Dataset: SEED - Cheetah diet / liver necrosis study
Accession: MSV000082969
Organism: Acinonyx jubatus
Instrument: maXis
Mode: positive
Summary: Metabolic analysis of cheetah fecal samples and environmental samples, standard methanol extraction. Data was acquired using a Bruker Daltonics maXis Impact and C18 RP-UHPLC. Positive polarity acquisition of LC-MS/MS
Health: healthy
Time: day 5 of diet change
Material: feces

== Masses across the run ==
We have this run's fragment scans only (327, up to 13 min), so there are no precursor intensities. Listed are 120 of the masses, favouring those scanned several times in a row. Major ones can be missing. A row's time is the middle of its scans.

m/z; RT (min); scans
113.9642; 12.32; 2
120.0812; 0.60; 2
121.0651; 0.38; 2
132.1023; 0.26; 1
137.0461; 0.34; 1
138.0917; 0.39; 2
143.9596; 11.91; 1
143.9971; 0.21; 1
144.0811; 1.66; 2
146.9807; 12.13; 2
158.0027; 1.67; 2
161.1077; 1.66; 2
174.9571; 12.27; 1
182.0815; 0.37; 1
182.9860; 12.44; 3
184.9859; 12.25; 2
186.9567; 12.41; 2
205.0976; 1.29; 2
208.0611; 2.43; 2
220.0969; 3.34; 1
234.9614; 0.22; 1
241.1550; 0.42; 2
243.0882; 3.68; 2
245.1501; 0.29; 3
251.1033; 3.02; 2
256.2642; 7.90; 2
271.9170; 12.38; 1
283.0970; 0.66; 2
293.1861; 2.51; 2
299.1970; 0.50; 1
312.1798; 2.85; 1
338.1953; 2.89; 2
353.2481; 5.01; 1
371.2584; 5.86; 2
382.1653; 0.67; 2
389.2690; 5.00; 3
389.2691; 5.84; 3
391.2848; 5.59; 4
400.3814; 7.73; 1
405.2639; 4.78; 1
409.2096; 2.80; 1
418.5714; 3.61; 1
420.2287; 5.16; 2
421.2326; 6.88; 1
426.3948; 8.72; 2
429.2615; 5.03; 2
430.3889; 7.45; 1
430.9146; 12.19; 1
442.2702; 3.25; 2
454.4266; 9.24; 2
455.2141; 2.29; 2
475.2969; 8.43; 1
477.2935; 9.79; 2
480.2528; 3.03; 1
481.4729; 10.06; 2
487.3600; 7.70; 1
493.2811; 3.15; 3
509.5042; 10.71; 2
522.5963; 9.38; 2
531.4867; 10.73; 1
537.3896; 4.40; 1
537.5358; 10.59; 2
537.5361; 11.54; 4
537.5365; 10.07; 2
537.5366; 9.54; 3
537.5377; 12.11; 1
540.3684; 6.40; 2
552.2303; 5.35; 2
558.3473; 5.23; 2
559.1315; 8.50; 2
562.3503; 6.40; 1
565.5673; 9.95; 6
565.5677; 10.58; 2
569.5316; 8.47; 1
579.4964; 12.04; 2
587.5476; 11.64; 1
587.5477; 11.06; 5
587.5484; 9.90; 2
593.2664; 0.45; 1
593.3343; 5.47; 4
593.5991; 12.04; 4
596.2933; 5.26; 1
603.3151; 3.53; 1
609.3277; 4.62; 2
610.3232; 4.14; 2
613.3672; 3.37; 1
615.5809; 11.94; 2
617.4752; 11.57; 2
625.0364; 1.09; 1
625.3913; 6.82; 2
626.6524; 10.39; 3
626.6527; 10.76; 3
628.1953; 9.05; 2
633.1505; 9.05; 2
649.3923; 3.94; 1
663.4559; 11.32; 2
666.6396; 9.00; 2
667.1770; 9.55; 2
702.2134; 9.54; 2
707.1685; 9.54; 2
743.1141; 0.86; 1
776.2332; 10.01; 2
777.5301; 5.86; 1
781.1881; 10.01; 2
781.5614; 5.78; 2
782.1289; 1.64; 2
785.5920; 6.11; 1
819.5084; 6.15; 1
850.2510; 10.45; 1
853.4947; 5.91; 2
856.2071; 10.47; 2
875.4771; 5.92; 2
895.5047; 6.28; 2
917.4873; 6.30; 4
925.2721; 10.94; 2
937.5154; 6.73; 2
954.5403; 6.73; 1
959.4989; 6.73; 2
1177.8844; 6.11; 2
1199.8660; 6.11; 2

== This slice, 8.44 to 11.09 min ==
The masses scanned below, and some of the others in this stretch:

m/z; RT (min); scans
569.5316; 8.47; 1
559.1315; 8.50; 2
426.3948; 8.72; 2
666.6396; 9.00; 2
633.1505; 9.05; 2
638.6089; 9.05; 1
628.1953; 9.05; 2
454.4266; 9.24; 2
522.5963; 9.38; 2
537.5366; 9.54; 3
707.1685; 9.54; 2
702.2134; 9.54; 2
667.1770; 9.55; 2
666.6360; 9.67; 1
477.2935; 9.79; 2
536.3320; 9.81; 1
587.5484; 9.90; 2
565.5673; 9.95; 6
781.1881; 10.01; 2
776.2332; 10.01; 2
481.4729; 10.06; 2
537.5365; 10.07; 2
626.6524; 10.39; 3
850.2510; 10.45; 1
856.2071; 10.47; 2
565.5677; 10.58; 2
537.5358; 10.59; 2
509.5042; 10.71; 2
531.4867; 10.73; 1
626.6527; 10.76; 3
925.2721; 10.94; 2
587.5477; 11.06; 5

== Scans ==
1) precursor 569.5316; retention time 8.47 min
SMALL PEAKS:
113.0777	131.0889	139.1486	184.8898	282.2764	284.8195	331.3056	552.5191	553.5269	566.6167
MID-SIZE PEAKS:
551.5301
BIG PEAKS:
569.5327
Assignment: Reads as inorganic or metal-containing ion. Confidence 0.65.

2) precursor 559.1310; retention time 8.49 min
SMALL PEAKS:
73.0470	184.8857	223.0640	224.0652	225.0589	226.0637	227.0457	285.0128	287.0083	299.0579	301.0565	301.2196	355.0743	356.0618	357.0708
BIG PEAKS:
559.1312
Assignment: Reads as siloxane background ion. This scan alone may not settle the call. Confidence 0.93.

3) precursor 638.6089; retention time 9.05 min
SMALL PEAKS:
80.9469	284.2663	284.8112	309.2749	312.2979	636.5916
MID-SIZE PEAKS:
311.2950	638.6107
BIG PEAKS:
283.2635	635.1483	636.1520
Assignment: Tentative composition C40H80NO4+. This scan alone may not settle the call. Much of the strong signal is not assigned to this ion.

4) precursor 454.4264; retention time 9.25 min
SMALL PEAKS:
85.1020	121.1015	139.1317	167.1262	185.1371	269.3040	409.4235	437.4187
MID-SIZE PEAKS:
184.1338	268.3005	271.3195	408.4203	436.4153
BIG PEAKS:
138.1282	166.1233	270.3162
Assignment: Mass differences fit H2O to 436.4153, CH2O2 to 408.4203. Fragments: 270.3162 C18H40N+, 166.1233 C10H16NO+. Tentatively 10-(octadecylamino)-10-oxodecanoic acid, CCCCCCCCCCCCCCCCCCNC(=O)CCCCCCCCC(=O)O or a related isomer (C28H55NO3, [M+H]+). Confidence 0.69. Class: Fatty Acyls.

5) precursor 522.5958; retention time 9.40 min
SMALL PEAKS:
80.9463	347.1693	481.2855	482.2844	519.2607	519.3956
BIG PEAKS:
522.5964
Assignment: Tentative composition C36H76N+. This scan alone may not settle the call.

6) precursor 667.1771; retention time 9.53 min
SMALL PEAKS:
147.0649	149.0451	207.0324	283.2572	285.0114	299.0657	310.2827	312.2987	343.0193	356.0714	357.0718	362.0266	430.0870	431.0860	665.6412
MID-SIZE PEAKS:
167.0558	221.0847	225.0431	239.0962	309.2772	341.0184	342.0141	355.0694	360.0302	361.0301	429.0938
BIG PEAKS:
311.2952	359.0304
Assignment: Reads as siloxane background ion. Confidence 0.95.

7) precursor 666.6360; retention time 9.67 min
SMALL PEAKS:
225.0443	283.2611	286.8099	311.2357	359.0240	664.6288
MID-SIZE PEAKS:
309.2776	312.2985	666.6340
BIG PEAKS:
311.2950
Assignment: Reads as siloxane background ion. This scan alone may not settle the call. Confidence 0.93.

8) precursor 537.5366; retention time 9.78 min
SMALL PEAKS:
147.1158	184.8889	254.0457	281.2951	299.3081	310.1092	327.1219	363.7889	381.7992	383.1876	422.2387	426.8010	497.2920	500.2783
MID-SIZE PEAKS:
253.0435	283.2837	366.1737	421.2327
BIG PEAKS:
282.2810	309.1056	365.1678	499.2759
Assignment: Fragment formulas: 282.2810 C18H36NO+, 281.2951 C18H37N2+. Ion formula C34H69N2O2+; adduct and structure open. Much of the strong signal is not assigned to this ion.

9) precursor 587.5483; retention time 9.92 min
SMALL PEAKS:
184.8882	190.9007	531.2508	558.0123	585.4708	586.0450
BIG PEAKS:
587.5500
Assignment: Ion formula C36H72N2NaO2+; adduct and structure open. This ion alone may not settle the call.

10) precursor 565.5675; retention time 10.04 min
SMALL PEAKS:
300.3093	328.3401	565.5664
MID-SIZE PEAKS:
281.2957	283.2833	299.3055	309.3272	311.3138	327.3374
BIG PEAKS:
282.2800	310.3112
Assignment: Fragments: 310.3112 C20H40NO+, 282.2800 C18H36NO+. [M+H]+ of C36H72N2O2; probably N-[2-(hexadecanoylamino)ethyl]octadecanamide, CCCCCCCCCCCCCCCCCC(=O)NCCNC(=O)CCCCCCCCCCCCCCC or a near isomer. Confidence 0.73. Class: Fatty Acyls.

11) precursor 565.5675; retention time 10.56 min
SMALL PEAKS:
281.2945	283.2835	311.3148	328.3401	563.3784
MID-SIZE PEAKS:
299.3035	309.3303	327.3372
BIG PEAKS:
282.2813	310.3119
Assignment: Peaks explained: 327.3372 C20H43N2O+, 310.3119 C20H40NO+, 282.2813 C18H36NO+, 281.2945 C18H37N2+. [M+H]+ of C36H72N2O2; probably N-[2-(hexadecanoylamino)ethyl]octadecanamide, CCCCCCCCCCCCCCCCCC(=O)NCCNC(=O)CCCCCCCCCCCCCCC or a near isomer. Confidence 0.73. Class: Fatty Acyls.

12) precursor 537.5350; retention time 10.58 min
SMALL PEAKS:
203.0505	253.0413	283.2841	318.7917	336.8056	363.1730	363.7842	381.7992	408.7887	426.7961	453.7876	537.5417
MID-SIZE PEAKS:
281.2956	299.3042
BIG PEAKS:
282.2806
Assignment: Fragment formulas: 282.2806 C18H36NO+, 281.2956 C18H37N2+. Tentatively N-[2-(hexadecanoylamino)ethyl]hexadecanamide, CCCCCCCCCCCCCCCC(=O)NCCNC(=O)CCCCCCCCCCCCCCC or a related isomer (C34H68N2O2, [M+H]+). Confidence 0.65. Class: Fatty Acyls.

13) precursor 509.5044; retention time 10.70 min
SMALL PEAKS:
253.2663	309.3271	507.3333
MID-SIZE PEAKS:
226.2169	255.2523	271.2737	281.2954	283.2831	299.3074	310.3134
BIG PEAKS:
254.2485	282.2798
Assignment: Assigned product ions: 282.2798 C18H36NO+, 281.2954 C18H37N2+, 254.2485 C16H32NO+, 226.2169 C14H28NO+. Tentatively N-[2-(tetradecanoylamino)ethyl]hexadecanamide, CCCCCCCCCCCCCCCC(=O)NCCNC(=O)CCCCCCCCCCCCC or a related isomer (C32H64N2O2, [M+H]+). Confidence 0.50. Class: Fatty Acyls.

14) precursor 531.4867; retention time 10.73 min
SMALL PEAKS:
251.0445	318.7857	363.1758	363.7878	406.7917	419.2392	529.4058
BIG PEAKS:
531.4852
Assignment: Appears at about the same time as scan 13, and the two masses fit one molecule, C32H64N2O2, as [M+H]+ there and [M+Na]+ here. That would make the ion C32H64N2NaO2+.

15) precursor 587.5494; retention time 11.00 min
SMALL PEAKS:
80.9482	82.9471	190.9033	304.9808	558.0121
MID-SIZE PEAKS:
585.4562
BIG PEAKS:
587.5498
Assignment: Reads as inorganic or metal-containing ion. This scan alone may not settle the call. Confidence 0.78.

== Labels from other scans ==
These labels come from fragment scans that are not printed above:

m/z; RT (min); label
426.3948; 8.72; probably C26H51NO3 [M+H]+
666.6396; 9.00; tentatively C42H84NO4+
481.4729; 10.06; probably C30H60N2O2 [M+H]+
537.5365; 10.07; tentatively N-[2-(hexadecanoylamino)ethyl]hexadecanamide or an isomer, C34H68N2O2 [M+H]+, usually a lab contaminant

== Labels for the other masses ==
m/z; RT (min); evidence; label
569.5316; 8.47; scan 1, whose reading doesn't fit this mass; unknown
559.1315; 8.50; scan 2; probably a siloxane background ion
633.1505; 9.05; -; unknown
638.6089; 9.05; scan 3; tentatively C40H80NO4+ (the spectrum may be mixed)
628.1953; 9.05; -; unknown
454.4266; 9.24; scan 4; tentatively 10-(octadecylamino)-10-oxodecanoic acid or an isomer, C28H55NO3 [M+H]+, usually a lab contaminant
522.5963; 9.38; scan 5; tentatively C36H76N+
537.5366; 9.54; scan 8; probably C34H69N2O2+ (the spectrum may be mixed)
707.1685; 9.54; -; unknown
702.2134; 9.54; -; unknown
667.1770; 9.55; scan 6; probably a siloxane background ion
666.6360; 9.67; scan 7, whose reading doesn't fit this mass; unknown
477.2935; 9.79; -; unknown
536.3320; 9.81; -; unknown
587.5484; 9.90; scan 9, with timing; probably [M+Na]+ of the molecule that gives 565.5673 (likely N-[2-(hexadecanoylamino)ethyl]octadecanamide or an isomer), usually a lab contaminant
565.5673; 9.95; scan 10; likely N-[2-(hexadecanoylamino)ethyl]octadecanamide or an isomer, C36H72N2O2 [M+H]+, usually a lab contaminant
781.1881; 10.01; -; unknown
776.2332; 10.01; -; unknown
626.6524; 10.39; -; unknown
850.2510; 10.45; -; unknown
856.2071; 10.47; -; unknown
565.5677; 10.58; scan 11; likely N-[2-(hexadecanoylamino)ethyl]octadecanamide or an isomer, C36H72N2O2 [M+H]+, usually a lab contaminant
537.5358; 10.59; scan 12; tentatively N-[2-(hexadecanoylamino)ethyl]hexadecanamide or an isomer, C34H68N2O2 [M+H]+, usually a lab contaminant
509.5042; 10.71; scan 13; tentatively N-[2-(tetradecanoylamino)ethyl]hexadecanamide or an isomer, C32H64N2O2 [M+H]+, usually a lab contaminant
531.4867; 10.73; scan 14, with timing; probably [M+Na]+ of the molecule that gives 509.5042 (C32H64N2O2), usually a lab contaminant
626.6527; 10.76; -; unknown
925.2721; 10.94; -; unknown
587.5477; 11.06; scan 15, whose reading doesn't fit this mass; unknown

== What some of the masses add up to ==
- At 9.95 min, 2 masses probably come from one molecule, likely N-[2-(hexadecanoylamino)ethyl]octadecanamide or an isomer (C36H72N2O2), usually a lab contaminant: 565.5673 [M+H]+ and 587.5484 [M+Na]+.
- At 10.71 min, 2 masses probably come from one molecule, tentatively N-[2-(tetradecanoylamino)ethyl]hexadecanamide or an isomer (C32H64N2O2), usually a lab contaminant: 509.5042 [M+H]+ and 531.4867 [M+Na]+.